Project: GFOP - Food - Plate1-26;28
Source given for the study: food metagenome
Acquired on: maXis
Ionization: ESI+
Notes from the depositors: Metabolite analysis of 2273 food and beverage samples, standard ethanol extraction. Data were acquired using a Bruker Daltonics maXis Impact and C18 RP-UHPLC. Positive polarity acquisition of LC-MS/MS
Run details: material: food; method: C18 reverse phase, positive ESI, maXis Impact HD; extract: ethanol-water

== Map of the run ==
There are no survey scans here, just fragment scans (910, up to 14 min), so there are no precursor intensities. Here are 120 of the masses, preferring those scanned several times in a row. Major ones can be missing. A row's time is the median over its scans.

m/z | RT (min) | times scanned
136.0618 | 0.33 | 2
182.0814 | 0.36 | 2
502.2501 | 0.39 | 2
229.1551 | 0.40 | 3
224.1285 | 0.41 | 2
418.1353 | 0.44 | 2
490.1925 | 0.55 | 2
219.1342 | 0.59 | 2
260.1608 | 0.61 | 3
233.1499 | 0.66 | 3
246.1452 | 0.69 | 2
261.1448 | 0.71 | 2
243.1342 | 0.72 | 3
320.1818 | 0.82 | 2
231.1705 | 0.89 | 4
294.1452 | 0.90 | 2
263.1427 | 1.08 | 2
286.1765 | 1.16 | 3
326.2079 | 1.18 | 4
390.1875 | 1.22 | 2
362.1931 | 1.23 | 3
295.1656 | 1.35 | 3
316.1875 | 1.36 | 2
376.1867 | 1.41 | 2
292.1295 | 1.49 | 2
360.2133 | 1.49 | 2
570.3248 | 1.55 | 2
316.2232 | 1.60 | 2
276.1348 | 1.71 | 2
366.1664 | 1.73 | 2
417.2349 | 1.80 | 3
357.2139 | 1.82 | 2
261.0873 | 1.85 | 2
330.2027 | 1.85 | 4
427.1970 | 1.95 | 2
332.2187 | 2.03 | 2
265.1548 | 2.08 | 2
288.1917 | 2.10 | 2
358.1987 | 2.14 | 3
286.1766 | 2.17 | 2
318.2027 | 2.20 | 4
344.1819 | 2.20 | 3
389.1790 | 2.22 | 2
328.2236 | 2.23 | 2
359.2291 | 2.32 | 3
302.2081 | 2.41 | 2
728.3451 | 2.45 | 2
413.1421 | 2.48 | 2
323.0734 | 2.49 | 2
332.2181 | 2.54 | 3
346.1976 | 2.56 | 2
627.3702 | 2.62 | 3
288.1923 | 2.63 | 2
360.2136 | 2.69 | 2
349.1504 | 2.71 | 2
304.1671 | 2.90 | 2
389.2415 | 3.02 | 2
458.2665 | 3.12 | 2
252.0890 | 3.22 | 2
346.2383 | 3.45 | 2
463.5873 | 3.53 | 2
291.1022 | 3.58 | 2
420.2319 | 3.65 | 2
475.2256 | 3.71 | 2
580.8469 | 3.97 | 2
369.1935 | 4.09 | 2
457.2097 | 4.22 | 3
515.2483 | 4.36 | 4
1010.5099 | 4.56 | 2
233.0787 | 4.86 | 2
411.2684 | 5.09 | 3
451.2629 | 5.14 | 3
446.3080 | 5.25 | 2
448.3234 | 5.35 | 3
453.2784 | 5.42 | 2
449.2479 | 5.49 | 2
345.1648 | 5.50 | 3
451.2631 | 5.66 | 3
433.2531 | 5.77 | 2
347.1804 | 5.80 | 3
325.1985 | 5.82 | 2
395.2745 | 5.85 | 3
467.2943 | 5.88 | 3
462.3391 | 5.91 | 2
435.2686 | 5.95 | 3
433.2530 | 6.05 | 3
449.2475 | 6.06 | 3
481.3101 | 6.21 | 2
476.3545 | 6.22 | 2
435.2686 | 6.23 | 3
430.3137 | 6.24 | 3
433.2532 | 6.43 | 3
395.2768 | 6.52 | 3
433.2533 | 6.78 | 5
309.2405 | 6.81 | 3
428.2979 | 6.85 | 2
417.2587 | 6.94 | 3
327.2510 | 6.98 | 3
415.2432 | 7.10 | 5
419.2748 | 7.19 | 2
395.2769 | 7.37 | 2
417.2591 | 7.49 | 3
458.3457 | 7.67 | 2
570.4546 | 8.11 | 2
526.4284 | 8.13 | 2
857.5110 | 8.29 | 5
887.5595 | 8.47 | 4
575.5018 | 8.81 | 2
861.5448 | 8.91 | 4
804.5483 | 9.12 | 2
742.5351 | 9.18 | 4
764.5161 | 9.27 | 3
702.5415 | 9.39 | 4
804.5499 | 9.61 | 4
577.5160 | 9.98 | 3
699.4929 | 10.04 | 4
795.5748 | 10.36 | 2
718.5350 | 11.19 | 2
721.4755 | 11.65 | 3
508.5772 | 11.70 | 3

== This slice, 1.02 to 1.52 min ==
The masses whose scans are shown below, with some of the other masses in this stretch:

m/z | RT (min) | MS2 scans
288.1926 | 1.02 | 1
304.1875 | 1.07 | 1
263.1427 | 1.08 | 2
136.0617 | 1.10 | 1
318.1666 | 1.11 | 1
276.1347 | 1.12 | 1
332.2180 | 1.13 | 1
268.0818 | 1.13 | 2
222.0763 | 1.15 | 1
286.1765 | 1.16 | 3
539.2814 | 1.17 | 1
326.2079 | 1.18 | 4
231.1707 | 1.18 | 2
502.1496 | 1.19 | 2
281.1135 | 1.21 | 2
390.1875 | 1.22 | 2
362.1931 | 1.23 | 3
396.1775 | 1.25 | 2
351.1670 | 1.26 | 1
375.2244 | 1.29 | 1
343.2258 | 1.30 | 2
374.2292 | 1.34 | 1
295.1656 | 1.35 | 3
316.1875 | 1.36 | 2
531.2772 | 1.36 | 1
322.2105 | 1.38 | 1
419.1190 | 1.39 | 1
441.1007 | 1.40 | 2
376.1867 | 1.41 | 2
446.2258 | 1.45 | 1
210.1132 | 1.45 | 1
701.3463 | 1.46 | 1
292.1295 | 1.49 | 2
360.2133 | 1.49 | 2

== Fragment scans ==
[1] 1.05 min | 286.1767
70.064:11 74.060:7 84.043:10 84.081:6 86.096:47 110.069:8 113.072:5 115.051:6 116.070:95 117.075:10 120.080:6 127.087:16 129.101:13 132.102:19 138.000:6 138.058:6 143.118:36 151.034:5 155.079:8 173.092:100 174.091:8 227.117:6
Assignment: Formula candidates: C13H24N3O4+, score 0.20. By mass alone: 116.070 C5H10NO2+, 113.072 C5H9N2O+, 86.096 C5H12N+, 84.081 C5H10N+, 74.060 C3H8NO+, 70.064 C4H8N+. Commonly read as 86.096 (leucine or isoleucine immonium), though other structures fit.

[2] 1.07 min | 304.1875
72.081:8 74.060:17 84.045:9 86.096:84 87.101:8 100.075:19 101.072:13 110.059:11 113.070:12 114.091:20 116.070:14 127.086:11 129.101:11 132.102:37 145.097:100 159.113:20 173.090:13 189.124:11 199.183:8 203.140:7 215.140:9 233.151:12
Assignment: C13H26N3O5+; most likely C13H25N3O5 as [M+H]+. No structure assigned. Class: Polypeptides.
Possible structures for C13H25N3O5 [M+H]+ (probability):
Thr-Ala-Ile, CCC(C)C(NC(=O)C(C)NC(=O)C(N)C(C)O)C(=O)O (0.26)
Thr-Ala-Leu, CC(C)CC(NC(=O)C(C)NC(=O)C(N)C(C)O)C(=O)O (0.09)
not listed (0.65)
Annotated peaks:
72.081 = C4H10N+
74.060 = C3H8NO+
84.045 = C4H6NO+
86.096 = C5H12N+
100.075 = C5H10NO+
101.072 = C4H9N2O+
110.059 = C6H8NO+ loss of C7H18N2O4
113.070 = C5H9N2O+ loss of C8H17NO4
114.091 = C6H12NO+ loss of C7H14N2O4
116.070 = C5H10NO2+ loss of C8H16N2O3
127.086 = C6H11N2O+ loss of C7H15NO4
129.101 = C6H13N2O+ loss of C7H13NO4
132.102 = C6H14NO2+ loss of C7H12N2O3
145.097 = C6H13N2O2+ loss of C7H13NO3
159.113 = C7H15N2O2+ loss of C6H11NO3
173.090 = C7H13N2O3+ loss of C6H13NO2
189.124 = C8H17N2O3+ loss of C5H9NO2
203.140 = C9H19N2O3+ loss of C4H7NO2
215.140 = C10H19N2O3+ loss of C3H7NO2

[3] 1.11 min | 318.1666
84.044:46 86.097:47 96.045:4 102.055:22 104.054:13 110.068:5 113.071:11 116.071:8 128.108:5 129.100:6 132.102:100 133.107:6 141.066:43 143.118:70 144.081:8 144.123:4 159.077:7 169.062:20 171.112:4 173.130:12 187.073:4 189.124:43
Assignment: C13H24N3O6+; most likely C13H23N3O6 as [M+H]+. No structure assigned.
Possible structures for C13H23N3O6 [M+H]+ (probability):
Glu-Gly-Leu, CC(C)CC(NC(=O)CNC(=O)C(N)CCC(=O)O)C(=O)O (0.17)
Glu-Gly-Ile, CCC(C)C(NC(=O)CNC(=O)C(N)CCC(=O)O)C(=O)O (0.04)
not listed (0.79)
Annotated peaks:
84.044 = C4H6NO+
86.097 = C5H12N+
96.045 = C5H6NO+
102.055 = C4H8NO2+
113.071 = C5H9N2O+
116.071 = C5H10NO2+
128.108 = C7H14NO+ loss of C6H10N2O5
129.100 = C6H13N2O+ loss of C7H11NO5
132.102 = C6H14NO2+ loss of C7H10N2O4
141.066 = C6H9N2O2+ loss of C7H15NO4
143.118 = C7H15N2O+ loss of C6H9NO5
144.081 = C10H10N+
159.077 = C6H11N2O3+ loss of C7H13NO3
169.062 = C7H9N2O3+ loss of C6H15NO3
171.112 = C8H15N2O2+ loss of C5H9NO4
173.130 = C8H17N2O2+ loss of C5H7NO4
189.124 = C8H17N2O3+ loss of C5H7NO3

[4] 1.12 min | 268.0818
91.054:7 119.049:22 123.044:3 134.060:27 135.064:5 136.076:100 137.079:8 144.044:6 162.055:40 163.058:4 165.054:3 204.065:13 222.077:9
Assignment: C12H14NO6+; most likely C12H13NO6 as [M+H]+. No structure assigned. Class: Carboxylic acids and derivatives.
Possible structures for C12H13NO6 [M+H]+ (probability):
O=C(O)CC(=O)NC(Cc1ccc(O)cc1)C(=O)O (in silico) (0.16)
not listed (0.84)
Annotated peaks:
91.054 = C7H7+ loss of C5H7NO6
119.049 = C8H7O+ loss of C4H7NO5
134.060 = C8H8NO+ loss of C4H6O5
136.076 = C8H10NO+ loss of C4H4O5
144.044 = C9H6NO+ loss of C3H8O5
162.055 = C9H8NO2+ loss of C3H6O4
204.065 = C11H10NO3+ loss of CH2O2 + H2O
222.077 = C11H12NO4+ loss of CH2O2

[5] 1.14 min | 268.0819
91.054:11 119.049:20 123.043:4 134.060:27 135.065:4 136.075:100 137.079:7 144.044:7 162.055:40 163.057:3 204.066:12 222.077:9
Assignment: C12H14NO6+; most likely C12H13NO6 as [M+H]+. No structure assigned.
Possible structures for C12H13NO6 [M+H]+ (probability):
O=C(O)CC(=O)NC(Cc1ccc(O)cc1)C(=O)O (in silico) (0.16)
not listed (0.84)
Annotated peaks:
91.054 = C7H7+ loss of C5H7NO6
119.049 = C8H7O+ loss of C4H7NO5
123.043 = C7H7O2+ loss of C5H7NO4
134.060 = C8H8NO+ loss of C4H6O5
136.075 = C8H10NO+ loss of C4H4O5
144.044 = C9H6NO+ loss of C3H8O5
162.055 = C9H8NO2+ loss of C3H6O4
204.066 = C11H10NO3+ loss of CH2O2 + H2O
222.077 = C11H12NO4+ loss of CH2O2

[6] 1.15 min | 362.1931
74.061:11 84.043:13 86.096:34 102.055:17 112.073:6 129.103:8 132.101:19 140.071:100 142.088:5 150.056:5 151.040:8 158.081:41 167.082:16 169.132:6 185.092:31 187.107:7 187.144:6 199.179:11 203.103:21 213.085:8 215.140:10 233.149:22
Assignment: Tentatively Glu-Thr-Ile, CCC(C)C(NC(=O)C(NC(=O)C(N)CCC(=O)O)C(C)O)C(=O)O or a related isomer (C15H27N3O7, [M+H]+).
Annotated peaks:
74.061 = C3H8NO+
84.043 = C4H6NO+
86.096 = C5H12N+
102.055 = C4H8NO2+
129.103 = C6H13N2O+
132.101 = C6H14NO2+
140.071 = C7H10NO2+
150.056 = C8H8NO2+
151.040 = C8H7O3+
158.081 = C7H12NO3+
167.082 = C8H11N2O2+ loss of C7H17NO5
169.132 = C9H17N2O+ loss of C6H11NO6
185.092 = C8H13N2O3+ loss of C7H15NO4
187.107 = C8H15N2O3+ loss of C7H13NO4
187.144 = C9H19N2O2+ loss of C6H9NO5
199.179 = C11H23N2O+ loss of C4H5NO6
203.103 = C8H15N2O4+ loss of C7H13NO3
213.085 = C9H13N2O4+ loss of C6H15NO3
215.140 = C10H19N2O3+ loss of C5H9NO4
233.149 = C10H21N2O4+ loss of C5H7NO3

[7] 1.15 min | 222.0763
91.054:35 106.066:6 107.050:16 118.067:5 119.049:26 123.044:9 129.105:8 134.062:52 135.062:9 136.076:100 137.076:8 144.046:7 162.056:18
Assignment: Ion formula C11H12NO4+; adduct and structure open.
Annotated peaks:
91.054 = C7H7+ loss of C4H5NO4
106.066 = C7H8N+ loss of C4H4O4
107.050 = C7H7O+ loss of C4H5NO3
119.049 = C8H7O+ loss of C3H5NO3
123.044 = C7H7O2+ loss of C4H5NO2
134.062 = C8H8NO+ loss of C3H4O3
136.076 = C8H10NO+ loss of C3H2O3
144.046 = C9H6NO+ loss of C2H6O3
162.056 = C9H8NO2+ loss of C2H4O2

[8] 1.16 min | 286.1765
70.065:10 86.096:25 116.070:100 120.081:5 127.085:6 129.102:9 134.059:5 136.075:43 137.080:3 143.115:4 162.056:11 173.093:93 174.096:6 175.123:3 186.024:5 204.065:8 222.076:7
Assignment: C13H24N3O4+; most likely C13H23N3O4 as [M+H]+. No structure assigned.
Possible structures for C13H23N3O4 [M+H]+ (probability):
Ile-Gly-Pro, CCC(C)C(N)C(=O)NCC(=O)N1CCCC1C(=O)O (0.36)
CC(C)CC(N)C(=O)NCC(=O)N1CCCC1C(=O)O (0.18)
not listed (0.46)
Annotated peaks:
70.065 = C4H8N+
86.096 = C5H12N+
116.070 = C5H10NO2+ loss of C8H14N2O2
120.081 = C8H10N+ loss of C5H14N2O4
127.085 = C6H11N2O+ loss of C7H13NO3
129.102 = C6H13N2O+ loss of C7H11NO3
134.059 = C8H8NO+
136.075 = C8H10NO+ loss of C5H14N2O3
173.093 = C7H13N2O3+ loss of C6H11NO

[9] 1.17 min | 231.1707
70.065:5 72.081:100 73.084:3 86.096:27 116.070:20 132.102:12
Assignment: Ion formula C11H23N2O3+; adduct and structure open. Class: Carboxylic acids and derivatives.
Annotated peaks:
70.065 = C4H8N+ loss of C7H15NO3
72.081 = C4H10N+ loss of C7H13NO3
86.096 = C5H12N+ loss of C6H11NO3
116.070 = C5H10NO2+ loss of C6H13NO
132.102 = C6H14NO2+ loss of C5H9NO

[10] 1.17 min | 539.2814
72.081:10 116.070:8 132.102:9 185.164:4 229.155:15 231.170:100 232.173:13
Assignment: C22H40N6NaO8+; most likely C22H40N6O8 as [M+Na]+. No structure assigned. Another ion of the same compound would help confirm this.
Annotated peaks:
72.081 = C4H10N+
116.070 = C5H10NO2+
132.102 = C6H14NO2+

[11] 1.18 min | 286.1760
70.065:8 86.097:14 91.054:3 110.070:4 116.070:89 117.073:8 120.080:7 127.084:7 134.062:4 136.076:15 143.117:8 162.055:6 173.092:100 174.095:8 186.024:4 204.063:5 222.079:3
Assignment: Level 3: related to the [M+H]+ ion of H-Gly-Gly-Pro-OH, NCC(=O)NCC(=O)N1CCCC1C(=O)O, with +C4H8 (+56.0626 Da). Ion C13H24N3O4+, neutral C13H23N3O4. Treat the relationship as a lead only.
Annotated peaks:
70.065 = C4H8N+
116.070 = C5H10NO2+ loss of C8H14N2O2
143.117 = C7H15N2O+ loss of C6H9NO3
173.092 = C7H13N2O3+ loss of C6H11NO

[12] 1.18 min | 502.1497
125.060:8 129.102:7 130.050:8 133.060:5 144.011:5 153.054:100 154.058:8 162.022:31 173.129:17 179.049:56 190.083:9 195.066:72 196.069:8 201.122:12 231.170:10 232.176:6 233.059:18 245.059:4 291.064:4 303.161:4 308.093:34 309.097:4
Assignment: C20H28N3O10S+; most likely C20H27N3O10S as [M+H]+. No structure assigned. Class: Carboxylic acids and derivatives.
Annotated peaks:
125.060 = C7H9O2+
129.102 = C6H13N2O+
130.050 = C5H8NO3+
133.060 = C4H9N2O3+
144.011 = C5H6NO2S+
153.054 = C8H9O3+
162.022 = C5H8NO3S+
173.129 = C8H17N2O2+
190.083 = C6H12N3O4+
195.066 = C10H11O4+
201.122 = C9H17N2O3+
231.170 = C11H23N2O3+

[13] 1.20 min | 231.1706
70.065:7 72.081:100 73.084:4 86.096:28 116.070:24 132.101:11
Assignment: Ion formula C11H23N2O3+; adduct and structure open. Class: Carboxylic acids and derivatives.
Annotated peaks:
70.065 = C4H8N+ loss of C7H15NO3
72.081 = C4H10N+ loss of C7H13NO3
86.096 = C5H12N+ loss of C6H11NO3
116.070 = C5H10NO2+ loss of C6H13NO
132.101 = C6H14NO2+ loss of C5H9NO

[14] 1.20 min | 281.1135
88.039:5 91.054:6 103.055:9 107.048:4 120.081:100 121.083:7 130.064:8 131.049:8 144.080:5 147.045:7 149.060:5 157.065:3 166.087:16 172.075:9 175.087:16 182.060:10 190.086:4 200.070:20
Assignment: Putatively Asp-Phe (C13H16N2O5, [M+H]+): NC(CC(=O)O)C(=O)NC(Cc1ccccc1)C(=O)O. Belongs to Carboxylic acids and derivatives.
Annotated peaks:
88.039 = C3H6NO2+ loss of C10H11NO3
91.054 = C7H7+ benzyl/tropylium
103.055 = C8H7+ loss of C5H10N2O5
107.048 = C7H7O+ loss of C6H10N2O4
120.081 = C8H10N+ phenylalanine immonium
130.064 = C9H8N+ loss of C4H9NO5
131.049 = C9H7O+ loss of C4H10N2O4
144.080 = C10H10N+ loss of C3H7NO5
149.060 = C9H9O2+ (piece *C(Cc1ccccc1)C(=O)O)
157.065 = C11H9O+ loss of C2H8N2O4
166.087 = C9H12NO2+ (piece *NC(Cc1ccccc1)C(=O)O)
172.075 = C11H10NO+ loss of C2H7NO4
175.087 = C10H11N2O+ loss of C3H6O4
182.060 = C12H8NO+
190.086 = C11H12NO2+ loss of C2H5NO3
200.070 = C12H10NO2+

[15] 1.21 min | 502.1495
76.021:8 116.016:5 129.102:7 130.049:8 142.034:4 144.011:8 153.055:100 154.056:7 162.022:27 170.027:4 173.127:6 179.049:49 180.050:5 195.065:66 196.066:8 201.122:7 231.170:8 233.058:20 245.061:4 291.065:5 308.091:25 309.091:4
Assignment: C20H28N3O10S+; most likely C20H27N3O10S as [M+H]+. No structure assigned. Class: Carboxylic acids and derivatives.
Annotated peaks:
76.021 = C2H6NS+
116.016 = C4H6NOS+
129.102 = C6H13N2O+
130.049 = C5H8NO3+
142.034 = C2H8NO6+
144.011 = C5H6NO2S+
153.055 = C8H9O3+
162.022 = C5H8NO3S+
170.027 = C7H8NO2S+
173.127 = C8H17N2O2+
195.065 = C10H11O4+
201.122 = C9H17N2O3+
231.170 = C11H23N2O3+

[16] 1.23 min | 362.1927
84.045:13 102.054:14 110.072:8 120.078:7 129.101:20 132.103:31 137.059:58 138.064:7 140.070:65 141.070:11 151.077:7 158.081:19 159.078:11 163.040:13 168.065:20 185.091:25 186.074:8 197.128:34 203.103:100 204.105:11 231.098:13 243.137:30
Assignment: C15H28N3O7+; most likely C15H27N3O7 as [M+H]+. No structure assigned.
Possible structures for C15H27N3O7 [M+H]+ (probability):
Thr-Glu-Leu, CC(C)CC(NC(=O)C(CCC(=O)O)NC(=O)C(N)C(C)O)C(=O)O (0.16)
Thr-Glu-Ile, CCC(C)C(NC(=O)C(CCC(=O)O)NC(=O)C(N)C(C)O)C(=O)O (0.14)
not listed (0.70)
Annotated peaks:
84.045 = C4H6NO+
102.054 = C4H8NO2+
110.072 = C5H8N3+
129.101 = C6H13N2O+
132.103 = C6H14NO2+
137.059 = C8H9O2+
140.070 = C7H10NO2+
151.077 = C9H11O2+
158.081 = C7H12NO3+
163.040 = C9H7O3+
168.065 = C8H10NO3+ loss of C7H18N2O4
185.091 = C8H13N2O3+ loss of C7H15NO4
197.128 = C10H17N2O2+ loss of C5H11NO5
203.103 = C8H15N2O4+ loss of C7H13NO3
231.098 = C9H15N2O5+ loss of C6H13NO2

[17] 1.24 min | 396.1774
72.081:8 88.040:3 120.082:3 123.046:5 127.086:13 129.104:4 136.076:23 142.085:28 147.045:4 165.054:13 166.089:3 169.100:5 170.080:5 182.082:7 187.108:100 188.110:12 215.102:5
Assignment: Tentatively Asp-Val-Tyr, CC(C)C(NC(=O)C(N)CC(=O)O)C(=O)NC(Cc1ccc(O)cc1)C(=O)O or a related isomer (C18H25N3O7, [M+H]+). Class: Polypeptides.
Annotated peaks:
72.081 = C4H10N+
127.086 = C6H11N2O+
136.076 = C8H10NO+
142.085 = C7H12NO2+
165.054 = C9H9O3+
169.100 = C13H13+
170.080 = C8H12NO3+
182.082 = C9H12NO3+
187.108 = C8H15N2O3+
215.102 = C9H15N2O4+ loss of C9H11NO3

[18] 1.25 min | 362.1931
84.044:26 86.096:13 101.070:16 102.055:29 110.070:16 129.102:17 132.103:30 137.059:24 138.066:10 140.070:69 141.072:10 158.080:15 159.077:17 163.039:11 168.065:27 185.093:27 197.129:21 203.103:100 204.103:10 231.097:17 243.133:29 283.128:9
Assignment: C15H28N3O7+; most likely C15H27N3O7 as [M+H]+. No structure assigned.
Possible structures for C15H27N3O7 [M+H]+ (probability):
Thr-Glu-Leu, CC(C)CC(NC(=O)C(CCC(=O)O)NC(=O)C(N)C(C)O)C(=O)O (0.16)
Thr-Glu-Ile, CCC(C)C(NC(=O)C(CCC(=O)O)NC(=O)C(N)C(C)O)C(=O)O (0.14)
not listed (0.70)
Annotated peaks:
84.044 = C4H6NO+
86.096 = C5H12N+
101.070 = C4H9N2O+
102.055 = C4H8NO2+
110.070 = C5H8N3+
129.102 = C6H13N2O+
132.103 = C6H14NO2+
137.059 = C8H9O2+
138.066 = C6H8N3O+
140.070 = C7H10NO2+
158.080 = C7H12NO3+
159.077 = C6H11N2O3+
163.039 = C9H7O3+
168.065 = C8H10NO3+ loss of C7H18N2O4
185.093 = C8H13N2O3+ loss of C7H15NO4
197.129 = C10H17N2O2+ loss of C5H11NO5
203.103 = C8H15N2O4+ loss of C7H13NO3
231.097 = C9H15N2O5+ loss of C6H13NO2
243.133 = C11H19N2O4+ loss of C4H9NO3
283.128 = C13H19N2O5+

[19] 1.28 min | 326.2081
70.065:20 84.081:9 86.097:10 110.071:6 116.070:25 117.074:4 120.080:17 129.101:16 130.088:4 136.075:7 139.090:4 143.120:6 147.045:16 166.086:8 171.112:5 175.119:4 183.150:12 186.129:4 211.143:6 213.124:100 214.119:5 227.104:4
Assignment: C16H28N3O4+; most likely C16H27N3O4 as [M+H]+. No structure assigned.
Possible structures for C16H27N3O4 [M+H]+ (probability):
Ile-Pro-Pro, CCC(C)C(N)C(=O)N1CCCC1C(=O)N1CCCC1C(=O)O (0.30)
Leu-Pro-Pro, CC(C)CC(N)C(=O)N1CCCC1C(=O)N1CCCC1C(=O)O (0.21)
not listed (0.49)
Annotated peaks:
70.065 = C4H8N+
84.081 = C5H10N+
86.097 = C5H12N+
110.071 = C5H8N3+
116.070 = C5H10NO2+
120.080 = C8H10N+
129.101 = C6H13N2O+ loss of C10H15NO3
136.075 = C8H10NO+ loss of C8H18N2O3
147.045 = C9H7O2+
166.086 = C9H12NO2+ loss of C7H16N2O2
171.112 = C8H15N2O2+ loss of C8H13NO2
183.150 = C10H19N2O+ loss of C6H9NO3
211.143 = C11H19N2O2+ loss of C5H9NO2
213.124 = C10H17N2O3+ loss of C6H11NO
214.119 = C9H16N3O3+ loss of C7H12O

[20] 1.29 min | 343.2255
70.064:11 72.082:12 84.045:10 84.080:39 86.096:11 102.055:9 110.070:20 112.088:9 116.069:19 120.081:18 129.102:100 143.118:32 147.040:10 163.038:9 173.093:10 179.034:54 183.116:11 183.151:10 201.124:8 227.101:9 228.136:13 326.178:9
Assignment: By mass alone: 116.069 C5H10NO2+, 102.055 C4H8NO2+, 86.096 C5H12N+, 84.080 C5H10N+, 84.045 C4H6NO+, 72.082 C4H10N+, 70.064 C4H8N+. Commonly read as 84.080 (lysine or pipecolate immonium), though other structures fit.

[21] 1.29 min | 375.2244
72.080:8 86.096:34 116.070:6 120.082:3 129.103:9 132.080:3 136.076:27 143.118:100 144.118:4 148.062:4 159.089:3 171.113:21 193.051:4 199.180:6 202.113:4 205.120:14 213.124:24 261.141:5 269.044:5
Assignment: By mass alone: 116.070 C5H10NO2+, 86.096 C5H12N+, 72.080 C4H10N+. Commonly read as 86.096 (leucine or isoleucine immonium), though other structures fit.

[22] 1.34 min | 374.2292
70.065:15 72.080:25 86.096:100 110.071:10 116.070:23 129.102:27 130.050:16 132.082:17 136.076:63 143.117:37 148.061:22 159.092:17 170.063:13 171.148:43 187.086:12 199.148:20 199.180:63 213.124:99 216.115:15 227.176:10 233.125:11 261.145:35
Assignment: Formula candidates: C17H32N3O6+, score 0.11. Neutral losses: C8H13NO5 to 171.148. By mass alone: 116.070 C5H10NO2+, 86.096 C5H12N+, 72.080 C4H10N+, 70.065 C4H8N+. Commonly read as 86.096 (leucine or isoleucine immonium), 70.065 (proline immonium), though other structures fit.

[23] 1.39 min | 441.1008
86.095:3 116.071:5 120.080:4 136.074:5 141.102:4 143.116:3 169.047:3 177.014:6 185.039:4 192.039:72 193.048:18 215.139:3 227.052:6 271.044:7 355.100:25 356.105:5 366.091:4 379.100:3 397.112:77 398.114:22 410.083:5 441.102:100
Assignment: C17H22NaO12+; most likely C17H22O12 as [M+Na]+. No structure assigned.
Possible structures for C17H22O12 [M+Na]+ (probability):
COc1cc(O)cc(OC)c1OC1OC(COC(=O)CC(=O)O)C(O)C(O)C1O (in silico) (0.08)
COc1cc(OC2OC(COC(=O)CC(=O)O)C(O)C(O)C2O)cc(OC)c1O (in silico) (0.07)
not listed (0.85)
Annotated peaks:
169.047 = C6H10NaO4+
177.014 = C7H6NaO4+
355.100 = C14H20NaO9+ loss of C3H2O3
397.112 = C16H22NaO10+ loss of CO2
441.102 = C17H22NaO12+ (precursor)

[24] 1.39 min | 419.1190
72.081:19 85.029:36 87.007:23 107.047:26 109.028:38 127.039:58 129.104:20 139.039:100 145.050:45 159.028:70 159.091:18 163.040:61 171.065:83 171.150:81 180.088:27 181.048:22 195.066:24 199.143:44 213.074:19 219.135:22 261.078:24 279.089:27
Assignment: Comes out with scan 23, and together they fit one molecule, C17H22O12, as [M+Na]+ there and [M+H]+ here. Without that clue: Formula candidates: C18H19N4O8+, score 0.14. By mass alone: 129.104 C6H13N2O+, 87.007 C3H3O3+, 85.029 C4H5O2+, 72.081 C4H10N+.

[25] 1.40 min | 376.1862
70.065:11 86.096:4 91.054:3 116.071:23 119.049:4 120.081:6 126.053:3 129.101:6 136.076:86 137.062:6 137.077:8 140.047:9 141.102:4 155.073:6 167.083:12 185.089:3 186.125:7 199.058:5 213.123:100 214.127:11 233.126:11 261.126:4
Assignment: Likely Tyr-Pro-Pro, NC(Cc1ccc(O)cc1)C(=O)N1CCCC1C(=O)N1CCCC1C(=O)O or a close isomer (C19H25N3O5, [M+H]+). Class: Polypeptides.
Annotated peaks:
70.065 = C4H8N+
116.071 = C5H10NO2+
120.081 = C8H10N+
129.101 = C6H13N2O+
136.076 = C8H10NO+
140.047 = C10H6N+
167.083 = C8H11N2O2+
213.123 = C10H17N2O3+ loss of C9H9NO2

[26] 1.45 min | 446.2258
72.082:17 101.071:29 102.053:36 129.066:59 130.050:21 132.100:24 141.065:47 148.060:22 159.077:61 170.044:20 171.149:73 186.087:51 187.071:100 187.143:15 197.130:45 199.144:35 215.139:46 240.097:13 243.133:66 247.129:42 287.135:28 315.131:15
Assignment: Formula candidates: C23H32N3O6+, score 0.13. By mass alone: 102.053 C4H8NO2+, 101.071 C4H9N2O+, 72.082 C4H10N+.

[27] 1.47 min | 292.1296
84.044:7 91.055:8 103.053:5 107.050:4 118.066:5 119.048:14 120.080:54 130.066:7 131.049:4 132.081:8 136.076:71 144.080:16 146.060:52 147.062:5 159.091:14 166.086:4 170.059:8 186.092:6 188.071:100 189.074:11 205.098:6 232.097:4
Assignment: Ion formula C14H18N3O4+; adduct and structure open. Class: Carboxylic acids and derivatives.
Annotated peaks:
84.044 = C4H6NO+
91.055 = C7H7+
103.053 = C8H7+ loss of C6H11N3O4
118.066 = C8H8N+ loss of C6H10N2O4
119.048 = C8H7O+ loss of C6H11N3O3
120.080 = C8H10N+ loss of C6H8N2O4
130.066 = C9H8N+ loss of C5H10N2O4
132.081 = C9H10N+ loss of C5H8N2O4
136.076 = C8H10NO+ loss of C6H8N2O3
144.080 = C10H10N+ loss of C4H8N2O4
146.060 = C9H8NO+ loss of C5H10N2O3
159.091 = C10H11N2+ loss of C4H7NO4
166.086 = C9H12NO2+ loss of C5H6N2O2
170.059 = C11H8NO+ loss of C3H10N2O3
186.092 = C12H12NO+ loss of C2H6N2O3
188.071 = C11H10NO2+ loss of C3H8N2O2
205.098 = C11H13N2O2+ loss of C3H5NO2
232.097 = C13H14NO3+ loss of CH4N2O

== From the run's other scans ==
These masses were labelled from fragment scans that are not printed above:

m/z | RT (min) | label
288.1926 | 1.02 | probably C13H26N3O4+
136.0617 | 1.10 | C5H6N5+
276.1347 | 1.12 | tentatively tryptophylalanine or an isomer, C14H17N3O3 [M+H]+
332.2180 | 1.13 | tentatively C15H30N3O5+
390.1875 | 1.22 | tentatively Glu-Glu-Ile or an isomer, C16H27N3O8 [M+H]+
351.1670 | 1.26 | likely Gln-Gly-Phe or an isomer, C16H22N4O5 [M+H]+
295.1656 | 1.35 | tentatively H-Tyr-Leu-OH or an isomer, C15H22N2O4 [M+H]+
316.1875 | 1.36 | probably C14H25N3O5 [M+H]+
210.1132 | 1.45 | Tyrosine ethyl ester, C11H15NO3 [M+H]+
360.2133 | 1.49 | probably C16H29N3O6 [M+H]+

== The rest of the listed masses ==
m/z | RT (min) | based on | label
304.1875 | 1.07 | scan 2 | probably C13H25N3O5 [M+H]+
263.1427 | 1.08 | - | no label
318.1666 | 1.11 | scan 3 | probably C13H23N3O6 [M+H]+
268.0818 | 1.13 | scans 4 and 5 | probably C12H13NO6 [M+H]+
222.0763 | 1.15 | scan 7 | C11H12NO4+
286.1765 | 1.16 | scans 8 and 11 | probably C13H23N3O4 [M+H]+
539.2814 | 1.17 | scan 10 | probably C22H40N6O8 [M+Na]+
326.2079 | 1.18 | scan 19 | probably C16H27N3O4 [M+H]+
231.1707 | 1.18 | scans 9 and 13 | C11H23N2O3+
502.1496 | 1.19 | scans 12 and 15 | probably C20H27N3O10S [M+H]+
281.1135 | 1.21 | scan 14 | putatively Asp-Phe, C13H16N2O5 [M+H]+
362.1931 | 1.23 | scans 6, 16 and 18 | tentatively Glu-Thr-Ile or an isomer, C15H27N3O7 [M+H]+
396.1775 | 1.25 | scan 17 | tentatively Asp-Val-Tyr or an isomer, C18H25N3O7 [M+H]+
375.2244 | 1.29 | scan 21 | no label
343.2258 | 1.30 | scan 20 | no label
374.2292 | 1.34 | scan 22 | no label
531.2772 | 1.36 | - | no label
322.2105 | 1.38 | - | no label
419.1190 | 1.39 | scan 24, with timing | probably [M+H]+ of the molecule that gives 441.1007 (C17H22O12)
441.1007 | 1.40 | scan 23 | probably C17H22O12 [M+Na]+
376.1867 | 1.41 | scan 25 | likely Tyr-Pro-Pro or an isomer, C19H25N3O5 [M+H]+
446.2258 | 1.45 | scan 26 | no label
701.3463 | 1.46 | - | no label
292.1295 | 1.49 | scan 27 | C14H18N3O4+

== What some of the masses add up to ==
- At 1.40 min, 2 masses probably come from one molecule, C17H22O12: 441.1007 [M+Na]+ and 419.1190 [M+H]+.